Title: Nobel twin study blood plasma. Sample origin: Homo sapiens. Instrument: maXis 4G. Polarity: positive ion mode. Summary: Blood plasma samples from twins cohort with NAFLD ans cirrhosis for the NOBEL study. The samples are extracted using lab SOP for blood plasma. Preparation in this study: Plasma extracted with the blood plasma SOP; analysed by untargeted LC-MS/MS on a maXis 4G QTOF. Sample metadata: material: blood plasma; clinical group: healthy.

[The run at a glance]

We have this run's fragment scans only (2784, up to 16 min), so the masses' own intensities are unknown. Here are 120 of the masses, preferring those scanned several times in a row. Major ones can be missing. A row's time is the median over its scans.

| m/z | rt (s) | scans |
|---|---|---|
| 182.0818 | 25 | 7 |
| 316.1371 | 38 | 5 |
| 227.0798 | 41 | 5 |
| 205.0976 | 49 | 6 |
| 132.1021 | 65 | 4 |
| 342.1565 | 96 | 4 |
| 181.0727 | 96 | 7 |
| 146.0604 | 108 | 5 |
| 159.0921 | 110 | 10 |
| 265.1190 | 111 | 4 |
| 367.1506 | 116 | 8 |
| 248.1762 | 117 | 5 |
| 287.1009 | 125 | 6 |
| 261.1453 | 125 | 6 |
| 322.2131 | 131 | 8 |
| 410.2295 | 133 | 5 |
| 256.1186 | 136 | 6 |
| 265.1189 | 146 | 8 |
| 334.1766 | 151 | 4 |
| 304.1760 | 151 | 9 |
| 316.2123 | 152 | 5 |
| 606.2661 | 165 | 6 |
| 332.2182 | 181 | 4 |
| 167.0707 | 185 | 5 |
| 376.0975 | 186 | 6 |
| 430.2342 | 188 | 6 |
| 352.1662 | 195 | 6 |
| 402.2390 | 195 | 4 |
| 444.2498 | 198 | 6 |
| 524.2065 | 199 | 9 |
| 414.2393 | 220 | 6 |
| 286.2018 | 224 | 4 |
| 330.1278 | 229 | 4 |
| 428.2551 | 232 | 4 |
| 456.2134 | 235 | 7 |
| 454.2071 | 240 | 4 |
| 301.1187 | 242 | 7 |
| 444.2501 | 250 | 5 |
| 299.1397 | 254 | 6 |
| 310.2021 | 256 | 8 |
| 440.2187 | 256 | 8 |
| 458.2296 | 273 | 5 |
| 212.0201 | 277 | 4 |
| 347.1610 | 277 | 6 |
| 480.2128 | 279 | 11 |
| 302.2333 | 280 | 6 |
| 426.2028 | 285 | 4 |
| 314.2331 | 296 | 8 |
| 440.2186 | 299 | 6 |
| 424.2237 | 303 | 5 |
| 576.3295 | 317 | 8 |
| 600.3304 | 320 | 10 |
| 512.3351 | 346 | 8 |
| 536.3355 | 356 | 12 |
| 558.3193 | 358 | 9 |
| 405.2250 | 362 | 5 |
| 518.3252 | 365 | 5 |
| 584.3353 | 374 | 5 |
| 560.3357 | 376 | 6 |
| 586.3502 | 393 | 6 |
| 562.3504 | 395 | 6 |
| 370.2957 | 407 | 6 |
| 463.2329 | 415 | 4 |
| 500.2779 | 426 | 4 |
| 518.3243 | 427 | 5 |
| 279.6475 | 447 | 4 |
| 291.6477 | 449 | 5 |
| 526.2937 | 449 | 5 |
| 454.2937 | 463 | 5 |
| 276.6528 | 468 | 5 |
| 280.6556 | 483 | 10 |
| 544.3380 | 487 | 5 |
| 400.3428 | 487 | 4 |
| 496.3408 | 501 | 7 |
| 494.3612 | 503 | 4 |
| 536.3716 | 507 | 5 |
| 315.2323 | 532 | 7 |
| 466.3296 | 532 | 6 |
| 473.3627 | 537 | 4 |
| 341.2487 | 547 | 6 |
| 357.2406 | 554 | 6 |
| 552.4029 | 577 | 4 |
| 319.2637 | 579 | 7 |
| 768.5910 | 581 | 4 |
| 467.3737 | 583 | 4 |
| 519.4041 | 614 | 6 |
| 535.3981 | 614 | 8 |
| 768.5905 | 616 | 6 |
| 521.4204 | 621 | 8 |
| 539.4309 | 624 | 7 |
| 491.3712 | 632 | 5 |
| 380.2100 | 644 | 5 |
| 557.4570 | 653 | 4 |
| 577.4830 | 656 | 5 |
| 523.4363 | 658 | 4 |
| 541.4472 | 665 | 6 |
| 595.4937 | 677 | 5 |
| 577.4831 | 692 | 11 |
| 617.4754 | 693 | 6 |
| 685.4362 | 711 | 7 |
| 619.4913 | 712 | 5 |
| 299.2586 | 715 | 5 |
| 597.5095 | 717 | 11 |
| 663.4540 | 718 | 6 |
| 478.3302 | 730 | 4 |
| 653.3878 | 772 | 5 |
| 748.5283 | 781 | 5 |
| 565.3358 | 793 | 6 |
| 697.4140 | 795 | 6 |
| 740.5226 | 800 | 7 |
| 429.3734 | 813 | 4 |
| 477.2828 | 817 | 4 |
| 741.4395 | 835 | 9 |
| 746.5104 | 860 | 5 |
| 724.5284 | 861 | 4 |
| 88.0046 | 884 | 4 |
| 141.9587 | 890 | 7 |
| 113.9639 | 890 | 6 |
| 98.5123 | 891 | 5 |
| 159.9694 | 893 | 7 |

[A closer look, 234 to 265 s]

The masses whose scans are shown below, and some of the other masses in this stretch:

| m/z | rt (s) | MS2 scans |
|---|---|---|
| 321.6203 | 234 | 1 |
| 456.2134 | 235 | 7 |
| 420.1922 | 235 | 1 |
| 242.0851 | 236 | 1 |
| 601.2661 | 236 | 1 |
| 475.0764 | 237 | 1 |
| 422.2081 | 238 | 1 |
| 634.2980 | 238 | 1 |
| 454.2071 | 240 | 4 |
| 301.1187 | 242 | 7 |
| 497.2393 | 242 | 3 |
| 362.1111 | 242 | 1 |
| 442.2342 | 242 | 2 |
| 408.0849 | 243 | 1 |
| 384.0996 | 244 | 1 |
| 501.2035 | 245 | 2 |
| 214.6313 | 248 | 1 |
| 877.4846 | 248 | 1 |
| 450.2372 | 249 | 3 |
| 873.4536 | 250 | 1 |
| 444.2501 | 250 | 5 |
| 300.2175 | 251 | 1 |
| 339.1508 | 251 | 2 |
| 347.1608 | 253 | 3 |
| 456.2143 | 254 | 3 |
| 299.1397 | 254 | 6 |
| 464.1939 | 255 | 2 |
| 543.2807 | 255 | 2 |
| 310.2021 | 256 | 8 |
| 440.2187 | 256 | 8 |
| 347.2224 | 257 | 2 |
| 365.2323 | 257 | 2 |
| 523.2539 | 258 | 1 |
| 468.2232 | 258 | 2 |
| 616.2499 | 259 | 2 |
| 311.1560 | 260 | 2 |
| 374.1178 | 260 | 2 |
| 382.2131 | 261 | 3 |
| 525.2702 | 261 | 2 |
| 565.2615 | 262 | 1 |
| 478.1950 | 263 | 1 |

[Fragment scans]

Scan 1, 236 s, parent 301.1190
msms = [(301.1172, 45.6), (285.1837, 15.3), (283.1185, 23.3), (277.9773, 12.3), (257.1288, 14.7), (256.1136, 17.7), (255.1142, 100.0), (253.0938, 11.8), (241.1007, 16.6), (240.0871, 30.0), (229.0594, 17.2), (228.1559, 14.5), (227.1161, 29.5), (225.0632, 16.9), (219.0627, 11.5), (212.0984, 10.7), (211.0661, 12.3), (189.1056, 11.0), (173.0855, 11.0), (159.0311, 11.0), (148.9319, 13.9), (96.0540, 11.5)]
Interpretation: Tentative composition C16H17N2O4+.

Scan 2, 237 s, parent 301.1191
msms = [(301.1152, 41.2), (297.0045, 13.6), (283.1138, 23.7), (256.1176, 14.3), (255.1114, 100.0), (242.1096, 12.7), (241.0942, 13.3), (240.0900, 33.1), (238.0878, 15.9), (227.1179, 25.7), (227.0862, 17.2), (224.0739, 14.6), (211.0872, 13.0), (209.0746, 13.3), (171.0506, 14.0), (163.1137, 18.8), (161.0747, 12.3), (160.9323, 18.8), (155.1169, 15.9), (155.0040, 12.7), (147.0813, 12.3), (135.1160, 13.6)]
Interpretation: The ion is C16H17N2O4+. This scan alone may not settle the call.

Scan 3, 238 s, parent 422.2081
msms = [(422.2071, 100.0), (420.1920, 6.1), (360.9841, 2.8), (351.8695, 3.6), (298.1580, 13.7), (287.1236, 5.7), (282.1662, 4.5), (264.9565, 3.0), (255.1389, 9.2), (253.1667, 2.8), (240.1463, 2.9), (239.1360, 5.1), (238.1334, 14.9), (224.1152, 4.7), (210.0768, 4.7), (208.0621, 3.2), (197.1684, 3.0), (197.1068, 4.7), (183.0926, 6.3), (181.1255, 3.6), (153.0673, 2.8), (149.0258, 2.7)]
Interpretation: Tentative composition C24H28N3O4+.

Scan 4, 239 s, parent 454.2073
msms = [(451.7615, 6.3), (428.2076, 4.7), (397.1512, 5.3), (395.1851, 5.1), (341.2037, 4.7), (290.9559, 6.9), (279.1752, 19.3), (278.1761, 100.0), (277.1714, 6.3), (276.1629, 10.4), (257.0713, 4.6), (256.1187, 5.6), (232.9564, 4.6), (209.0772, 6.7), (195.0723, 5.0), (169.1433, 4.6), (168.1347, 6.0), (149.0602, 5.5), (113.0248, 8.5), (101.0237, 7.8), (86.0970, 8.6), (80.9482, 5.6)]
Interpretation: Tentative composition C22H32NO9+.
Peak assignments:
  397.1512 C19H25O9+
  279.1752 C20H23O+
  278.1761 C16H24NO3+
  256.1187 C12H18NO5+
  149.0602 C9H9O2+
  101.0237 C4H5O3+
  86.0970 C5H12N+

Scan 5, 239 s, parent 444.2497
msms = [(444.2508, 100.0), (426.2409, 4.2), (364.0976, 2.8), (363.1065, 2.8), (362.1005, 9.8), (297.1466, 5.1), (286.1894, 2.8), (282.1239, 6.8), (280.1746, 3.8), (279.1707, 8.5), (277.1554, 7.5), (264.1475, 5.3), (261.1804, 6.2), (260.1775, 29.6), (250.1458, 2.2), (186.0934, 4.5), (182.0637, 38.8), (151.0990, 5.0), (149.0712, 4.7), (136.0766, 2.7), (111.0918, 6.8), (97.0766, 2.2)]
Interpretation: The ion is C24H34N3O5+. This scan alone may not settle the call.
Peak assignments:
  444.2508 C24H34N3O5+ (precursor)
  297.1466 C17H19N3O2+•
  282.1239 C16H16N3O2+
  279.1707 C15H23N2O3+
  277.1554 C15H21N2O3+
  264.1475 C14H20N2O3+•
  260.1775 C17H24O2+•
  151.0990 C9H13NO+•
  149.0712 C8H9N2O+
  136.0766 C8H10NO+
  111.0918 C6H11N2+
  97.0766 C5H9N2+

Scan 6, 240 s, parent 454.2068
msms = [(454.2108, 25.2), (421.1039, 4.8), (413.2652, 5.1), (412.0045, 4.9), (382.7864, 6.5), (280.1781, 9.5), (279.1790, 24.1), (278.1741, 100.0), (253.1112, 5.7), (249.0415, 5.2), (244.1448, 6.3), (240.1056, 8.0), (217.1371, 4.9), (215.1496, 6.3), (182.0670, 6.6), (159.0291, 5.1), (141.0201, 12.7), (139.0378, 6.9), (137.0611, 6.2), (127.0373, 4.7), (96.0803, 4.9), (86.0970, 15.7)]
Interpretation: The ion is C22H32NO9+. This scan alone may not settle the call.

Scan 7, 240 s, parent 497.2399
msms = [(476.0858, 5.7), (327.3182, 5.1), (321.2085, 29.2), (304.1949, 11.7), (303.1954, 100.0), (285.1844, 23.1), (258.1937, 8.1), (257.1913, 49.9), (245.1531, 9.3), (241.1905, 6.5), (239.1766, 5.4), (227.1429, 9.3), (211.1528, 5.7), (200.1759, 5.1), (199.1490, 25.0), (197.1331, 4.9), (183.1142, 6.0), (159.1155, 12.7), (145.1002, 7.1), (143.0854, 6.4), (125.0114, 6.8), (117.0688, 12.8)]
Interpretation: Tentative composition C25H37O10+. This scan alone may not settle the call.
Peak assignments:
  303.1954 C19H27O3+
  285.1844 C19H25O2+
  257.1913 C18H25O+
  245.1531 C16H21O2+
  227.1429 C16H19O+
  199.1490 C15H19+
  197.1331 C15H17+
  143.0854 C11H11+

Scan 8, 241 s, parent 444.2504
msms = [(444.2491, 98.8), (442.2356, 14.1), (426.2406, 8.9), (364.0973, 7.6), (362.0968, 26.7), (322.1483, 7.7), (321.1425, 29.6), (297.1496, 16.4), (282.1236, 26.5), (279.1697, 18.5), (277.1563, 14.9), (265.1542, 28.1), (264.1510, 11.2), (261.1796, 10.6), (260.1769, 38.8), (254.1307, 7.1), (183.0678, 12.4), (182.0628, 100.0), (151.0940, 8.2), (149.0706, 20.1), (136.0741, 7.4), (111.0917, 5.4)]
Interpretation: The ion is C24H34N3O5+. This scan alone may not settle the call.

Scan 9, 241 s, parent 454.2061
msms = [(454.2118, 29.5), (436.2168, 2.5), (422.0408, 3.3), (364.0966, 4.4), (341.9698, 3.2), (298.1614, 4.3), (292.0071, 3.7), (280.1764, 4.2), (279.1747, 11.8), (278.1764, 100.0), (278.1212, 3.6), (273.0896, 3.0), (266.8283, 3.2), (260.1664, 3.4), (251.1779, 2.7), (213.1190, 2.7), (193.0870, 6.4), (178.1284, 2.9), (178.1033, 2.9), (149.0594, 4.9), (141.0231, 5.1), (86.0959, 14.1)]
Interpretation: Likely formula C22H31NO9 ([M+H]+, ion C22H32NO9+). Class: Organooxygen compounds.
Structure candidates for C22H31NO9 [M+H]+, most likely first:
  O=C(O)C1OC(Oc2cc(CCCCC(=O)N3CCCCC3)ccc2O)C(O)C(O)C1O (in silico): 12%
  O=C(O)C1OC(Oc2ccc(CCCCC(=O)N3CCCCC3)cc2O)C(O)C(O)C1O (in silico): 10%
  something else: 78%
Peak assignments:
  454.2118 C22H32NO9+ (precursor)
  279.1747 C20H23O+
  278.1764 C16H24NO3+
  193.0870 C11H13O3+
  149.0594 C9H9O2+
  86.0959 C5H12N+

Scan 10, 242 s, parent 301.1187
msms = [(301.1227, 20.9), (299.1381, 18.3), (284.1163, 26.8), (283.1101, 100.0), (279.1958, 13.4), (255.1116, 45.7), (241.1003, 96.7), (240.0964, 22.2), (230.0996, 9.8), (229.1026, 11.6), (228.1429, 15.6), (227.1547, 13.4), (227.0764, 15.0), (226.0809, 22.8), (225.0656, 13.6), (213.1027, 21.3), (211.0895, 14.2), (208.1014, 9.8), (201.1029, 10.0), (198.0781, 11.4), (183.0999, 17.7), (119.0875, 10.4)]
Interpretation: Likely formula C16H16N2O4 ([M+H]+, ion C16H17N2O4+).

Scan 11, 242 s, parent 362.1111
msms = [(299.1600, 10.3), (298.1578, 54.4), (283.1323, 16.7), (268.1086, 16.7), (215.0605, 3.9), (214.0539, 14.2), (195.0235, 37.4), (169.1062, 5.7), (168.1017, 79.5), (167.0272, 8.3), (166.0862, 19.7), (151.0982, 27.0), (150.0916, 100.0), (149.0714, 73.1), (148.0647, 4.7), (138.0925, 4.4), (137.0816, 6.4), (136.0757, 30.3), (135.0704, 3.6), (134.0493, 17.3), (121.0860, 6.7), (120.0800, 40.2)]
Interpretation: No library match. Formula: undetermined. By mass alone: 151.0982 C7H11N4+, 150.0916 C9H12NO+, 136.0757 C8H10NO+. Possible markers: 136.0757 (tyrosine immonium).

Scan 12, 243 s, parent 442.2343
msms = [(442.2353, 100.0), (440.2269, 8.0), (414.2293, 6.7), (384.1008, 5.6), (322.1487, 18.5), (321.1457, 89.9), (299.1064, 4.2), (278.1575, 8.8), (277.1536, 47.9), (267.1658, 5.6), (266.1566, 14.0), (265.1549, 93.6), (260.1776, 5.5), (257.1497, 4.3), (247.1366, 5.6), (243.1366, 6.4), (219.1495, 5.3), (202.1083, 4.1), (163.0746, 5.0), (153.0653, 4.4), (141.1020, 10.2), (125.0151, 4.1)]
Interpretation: Tentative composition C24H32N3O5+.
Peak assignments:
  442.2353 C24H32N3O5+ (precursor)
  321.1457 C16H21N2O5+
  299.1064 C21H15O2+
  265.1549 C14H21N2O3+
  257.1497 C12H21N2O4+
  219.1495 C13H19N2O+
  202.1083 C9H16NO4+
  153.0653 C7H9N2O2+
  141.1020 C7H13N2O+

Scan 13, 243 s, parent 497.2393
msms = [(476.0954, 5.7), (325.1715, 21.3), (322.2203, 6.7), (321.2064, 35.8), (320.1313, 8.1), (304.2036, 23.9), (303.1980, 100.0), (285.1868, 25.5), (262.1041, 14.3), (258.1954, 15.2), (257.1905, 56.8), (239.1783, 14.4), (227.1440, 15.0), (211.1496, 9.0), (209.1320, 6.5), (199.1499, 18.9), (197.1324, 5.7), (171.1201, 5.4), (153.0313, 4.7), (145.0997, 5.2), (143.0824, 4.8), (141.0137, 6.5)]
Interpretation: The ion is C25H37O10+. This scan alone may not settle the call.

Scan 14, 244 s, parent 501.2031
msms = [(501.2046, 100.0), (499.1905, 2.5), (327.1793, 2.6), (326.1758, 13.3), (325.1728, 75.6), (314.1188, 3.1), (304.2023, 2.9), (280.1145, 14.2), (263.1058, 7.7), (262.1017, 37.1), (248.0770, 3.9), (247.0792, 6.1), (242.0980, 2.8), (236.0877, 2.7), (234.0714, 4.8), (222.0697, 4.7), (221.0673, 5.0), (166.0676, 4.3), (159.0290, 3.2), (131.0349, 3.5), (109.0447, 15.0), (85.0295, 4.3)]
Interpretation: Likely formula C26H29FN2O7 ([M+H]+, ion C26H30FN2O7+).

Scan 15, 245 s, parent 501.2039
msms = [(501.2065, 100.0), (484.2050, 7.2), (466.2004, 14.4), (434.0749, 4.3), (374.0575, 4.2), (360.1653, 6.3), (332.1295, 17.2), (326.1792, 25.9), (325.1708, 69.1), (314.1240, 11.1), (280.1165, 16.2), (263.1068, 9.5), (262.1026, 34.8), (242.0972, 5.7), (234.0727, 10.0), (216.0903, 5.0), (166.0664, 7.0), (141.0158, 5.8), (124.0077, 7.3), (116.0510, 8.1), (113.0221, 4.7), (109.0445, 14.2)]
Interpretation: Likely formula C26H29FN2O7 ([M+H]+, ion C26H30FN2O7+). Class: Organooxygen compounds.
Structure candidates for C26H29FN2O7 [M+H]+, most likely first:
  CN(C)CCC=C(c1ccc(F)cc1)c1ccc(C#N)cc1COC1OC(C(=O)O)C(O)C(O)C1O (in silico): 11%
  something else: 89%
Peak assignments:
  501.2065 C26H30FN2O7+ (precursor)
  314.1240 C14H20NO7+
  262.1026 C18H13FN+
  234.0727 C16H9FN+
  166.0664 C9H9FNO+
  116.0510 C5H7FNO+
  109.0445 C7H6F+

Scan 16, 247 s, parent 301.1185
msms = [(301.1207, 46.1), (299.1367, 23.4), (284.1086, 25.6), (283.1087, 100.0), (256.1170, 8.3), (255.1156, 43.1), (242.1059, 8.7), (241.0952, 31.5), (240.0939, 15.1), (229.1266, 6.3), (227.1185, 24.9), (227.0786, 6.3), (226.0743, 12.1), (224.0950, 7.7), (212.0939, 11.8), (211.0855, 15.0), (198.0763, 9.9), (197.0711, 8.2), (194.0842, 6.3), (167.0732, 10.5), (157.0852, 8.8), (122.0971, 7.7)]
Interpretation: Likely formula C16H16N2O4 ([M+H]+, ion C16H17N2O4+).
Peak assignments:
  301.1207 C16H17N2O4+ (precursor)
  283.1087 C16H15N2O3+
  227.1185 C14H15N2O+
  226.0743 C13H10N2O2+•
  212.0939 C13H12N2O+•
  198.0763 C9H12NO4+
  197.0711 C12H9N2O+
  167.0732 C12H9N+•
  157.0852 C8H13O3+
  122.0971 C8H12N+

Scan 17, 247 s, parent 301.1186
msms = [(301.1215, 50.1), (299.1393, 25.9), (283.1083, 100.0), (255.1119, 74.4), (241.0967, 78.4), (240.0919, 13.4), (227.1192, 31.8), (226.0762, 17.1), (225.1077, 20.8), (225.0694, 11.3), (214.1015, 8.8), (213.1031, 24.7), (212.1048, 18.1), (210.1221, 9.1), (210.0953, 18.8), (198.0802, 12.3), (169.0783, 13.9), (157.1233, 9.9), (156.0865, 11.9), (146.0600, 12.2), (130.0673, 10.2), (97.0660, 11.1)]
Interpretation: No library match. Formula candidates: C12H23NaO5P+ 0.17. Precursor loses H2O to 283.1083, C2H4O2 to 241.0967, C2H2O3 to 227.1192.

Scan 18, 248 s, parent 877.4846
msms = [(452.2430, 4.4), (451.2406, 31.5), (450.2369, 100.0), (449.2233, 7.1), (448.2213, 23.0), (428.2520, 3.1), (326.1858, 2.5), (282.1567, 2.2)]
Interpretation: [2M+Na]+ of C24H33N3O4; a weak lead is Ranolazine, COc1ccccc1OCC(O)CN1CCN(CC(=O)Nc2c(C)cccc2C)CC1 or something close to it. Another ion of the same compound would help confirm this.
Peak assignments:
  448.2213 C24H31N3NaO4+

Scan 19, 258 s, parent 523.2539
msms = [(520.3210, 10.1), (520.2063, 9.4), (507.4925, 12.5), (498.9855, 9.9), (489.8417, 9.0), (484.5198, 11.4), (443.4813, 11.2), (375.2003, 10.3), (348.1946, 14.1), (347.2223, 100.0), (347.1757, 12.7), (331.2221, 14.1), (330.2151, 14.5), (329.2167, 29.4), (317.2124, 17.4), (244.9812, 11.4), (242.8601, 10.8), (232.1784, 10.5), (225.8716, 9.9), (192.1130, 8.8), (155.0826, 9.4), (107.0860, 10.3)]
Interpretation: Tentative composition C27H39O10+.

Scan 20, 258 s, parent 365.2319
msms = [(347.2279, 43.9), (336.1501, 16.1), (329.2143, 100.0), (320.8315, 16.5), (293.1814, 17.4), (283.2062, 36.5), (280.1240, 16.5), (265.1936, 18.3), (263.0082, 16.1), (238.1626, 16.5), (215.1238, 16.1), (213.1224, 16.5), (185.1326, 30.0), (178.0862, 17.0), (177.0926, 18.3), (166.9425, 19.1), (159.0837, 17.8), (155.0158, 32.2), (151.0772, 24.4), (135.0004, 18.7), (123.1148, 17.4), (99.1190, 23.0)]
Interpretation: The ion is C21H33O5+. This scan alone may not settle the call. Much of the strong signal is not assigned to this ion.

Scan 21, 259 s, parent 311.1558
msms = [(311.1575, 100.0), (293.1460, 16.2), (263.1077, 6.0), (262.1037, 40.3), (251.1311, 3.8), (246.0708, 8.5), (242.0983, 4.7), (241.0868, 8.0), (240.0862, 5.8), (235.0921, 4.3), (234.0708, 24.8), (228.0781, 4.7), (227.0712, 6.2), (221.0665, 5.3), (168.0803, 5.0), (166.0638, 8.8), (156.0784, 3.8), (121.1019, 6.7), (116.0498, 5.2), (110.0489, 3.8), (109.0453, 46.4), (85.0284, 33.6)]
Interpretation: [M+H]+ of C19H19FN2O; best candidate, uncertain: N-desmethyl-citalopram, CNCCCC1(c2ccc(F)cc2)OCc2cc(C#N)ccc21. Class: Benzene and substituted derivatives.
Structure candidates for C19H19FN2O [M+H]+, most likely first:
  N-desmethyl-citalopram, CNCCCC1(c2ccc(F)cc2)OCc2cc(C#N)ccc21: 52%
  [C-]#[N+]c1ccc2c(c1)COC2(CCCNC)c1ccc(F)cc1: 10%
  something else: 38%
Peak assignments:
  311.1575 C19H20FN2O+ (precursor)
  293.1460 C19H18FN2+
  262.1037 C18H13FN+
  242.0983 C15H13FNO+
  235.0921 C17H12F+
  234.0708 C16H9FN+
  168.0803 C12H10N+
  116.0498 C8H6N+
  109.0453 C7H6F+

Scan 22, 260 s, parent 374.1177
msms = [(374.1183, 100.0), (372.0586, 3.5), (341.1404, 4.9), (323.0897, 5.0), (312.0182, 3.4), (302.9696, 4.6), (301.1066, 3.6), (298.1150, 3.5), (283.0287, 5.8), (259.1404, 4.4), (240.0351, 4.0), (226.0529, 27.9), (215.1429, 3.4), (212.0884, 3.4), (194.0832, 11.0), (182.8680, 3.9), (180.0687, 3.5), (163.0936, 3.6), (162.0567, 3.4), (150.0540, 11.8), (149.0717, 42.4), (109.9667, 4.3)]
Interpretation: Likely formula C18H19N3O4S ([M+H]+, ion C18H20N3O4S+).
Structure candidates for C18H19N3O4S [M+H]+, most likely first:
  COC(=O)c1cnc(CSc2nc3ccc(OC)cc3[nH]2)c(C)c1OC: 23%
  CCOc1c(C(=O)O)cnc(CSc2nc3ccc(OC)cc3[nH]2)c1C (in silico): 9%
  CCOc1c(C)cnc(CSc2nc3ccc(OC)cc3[nH]2)c1C(=O)O (in silico): 4%
  something else: 64%
Peak assignments:
  374.1183 C18H20N3O4S+ (precursor)
  215.1429 C15H19O+
  194.0832 C13H10N2+•
  180.0687 C6H14NO3S+
  149.0717 C8H9N2O+

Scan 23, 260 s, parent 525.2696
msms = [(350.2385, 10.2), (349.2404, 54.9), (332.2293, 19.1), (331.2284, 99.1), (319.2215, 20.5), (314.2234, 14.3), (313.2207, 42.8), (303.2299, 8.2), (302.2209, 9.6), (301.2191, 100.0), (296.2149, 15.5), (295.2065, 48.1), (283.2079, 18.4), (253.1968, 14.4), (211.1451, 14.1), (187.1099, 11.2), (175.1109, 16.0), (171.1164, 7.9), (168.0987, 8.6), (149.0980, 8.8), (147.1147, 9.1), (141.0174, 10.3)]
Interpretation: Tentative composition C27H41O10+. This scan alone may not settle the call.

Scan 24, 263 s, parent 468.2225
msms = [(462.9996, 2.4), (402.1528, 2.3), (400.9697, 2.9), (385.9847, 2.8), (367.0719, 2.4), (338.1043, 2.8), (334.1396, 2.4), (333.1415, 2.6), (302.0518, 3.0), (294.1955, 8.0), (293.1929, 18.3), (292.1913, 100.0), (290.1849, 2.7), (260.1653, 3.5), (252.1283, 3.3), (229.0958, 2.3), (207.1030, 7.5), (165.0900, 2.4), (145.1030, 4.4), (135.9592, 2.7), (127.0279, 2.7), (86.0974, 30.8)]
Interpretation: Likely formula C23H33NO9 ([M+H]+, ion C23H34NO9+). This scan alone may not settle the call.
Structure candidates for C23H33NO9 [M+H]+, most likely first:
  COc1cc(CCCCC(=O)N2CCCCC2)ccc1OC1OC(C(=O)O)C(O)C(O)C1O (in silico): 16%
  something else: 84%
Peak assignments:
  292.1913 C17H26NO3+
  86.0974 C5H12N+

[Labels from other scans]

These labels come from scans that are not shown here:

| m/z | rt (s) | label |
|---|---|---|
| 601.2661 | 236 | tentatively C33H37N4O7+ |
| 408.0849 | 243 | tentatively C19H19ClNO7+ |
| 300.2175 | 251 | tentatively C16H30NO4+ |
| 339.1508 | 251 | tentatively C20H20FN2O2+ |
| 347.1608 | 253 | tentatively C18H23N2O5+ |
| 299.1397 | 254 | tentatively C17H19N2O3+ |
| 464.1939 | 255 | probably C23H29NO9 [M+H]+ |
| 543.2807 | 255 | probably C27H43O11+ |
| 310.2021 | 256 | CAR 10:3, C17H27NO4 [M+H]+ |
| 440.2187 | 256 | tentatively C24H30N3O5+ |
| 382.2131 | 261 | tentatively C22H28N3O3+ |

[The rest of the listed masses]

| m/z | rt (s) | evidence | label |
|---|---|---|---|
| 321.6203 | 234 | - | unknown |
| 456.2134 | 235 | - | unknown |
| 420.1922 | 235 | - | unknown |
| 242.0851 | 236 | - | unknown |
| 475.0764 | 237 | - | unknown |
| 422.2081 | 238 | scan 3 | tentatively C24H28N3O4+ |
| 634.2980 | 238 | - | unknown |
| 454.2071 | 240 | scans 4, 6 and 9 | probably C22H31NO9 [M+H]+ |
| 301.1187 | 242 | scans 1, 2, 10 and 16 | probably C16H16N2O4 [M+H]+ |
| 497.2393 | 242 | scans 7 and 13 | tentatively C25H37O10+ |
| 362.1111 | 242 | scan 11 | unknown |
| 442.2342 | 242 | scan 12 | tentatively C24H32N3O5+ |
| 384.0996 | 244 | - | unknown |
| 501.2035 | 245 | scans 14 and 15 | probably C26H29FN2O7 [M+H]+ |
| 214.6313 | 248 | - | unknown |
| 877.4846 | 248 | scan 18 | tentatively Ranolazine or an isomer, C24H33N3O4 [2M+Na]+ |
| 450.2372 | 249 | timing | probably [M+Na]+ of the molecule that gives 877.4846 (tentatively Ranolazine or an isomer) |
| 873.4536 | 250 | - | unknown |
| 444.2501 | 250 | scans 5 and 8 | probably C24H34N3O5+ |
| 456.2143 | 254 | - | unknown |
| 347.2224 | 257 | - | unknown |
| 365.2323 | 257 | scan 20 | probably C21H33O5+ (the spectrum may be mixed) |
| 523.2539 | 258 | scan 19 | tentatively C27H39O10+ |
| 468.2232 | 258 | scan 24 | probably C23H33NO9 [M+H]+ |
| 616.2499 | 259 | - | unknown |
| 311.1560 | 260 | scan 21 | tentatively N-desmethyl-citalopram, C19H19FN2O [M+H]+ |
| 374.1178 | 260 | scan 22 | probably C18H19N3O4S [M+H]+ |
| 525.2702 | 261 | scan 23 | tentatively C27H41O10+ |
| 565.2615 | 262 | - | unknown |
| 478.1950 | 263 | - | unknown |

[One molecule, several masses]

- At 248 s, 2 masses probably come from one molecule, tentatively Ranolazine or an isomer (C24H33N3O4): 877.4846 [2M+Na]+ and 450.2372 [M+Na]+.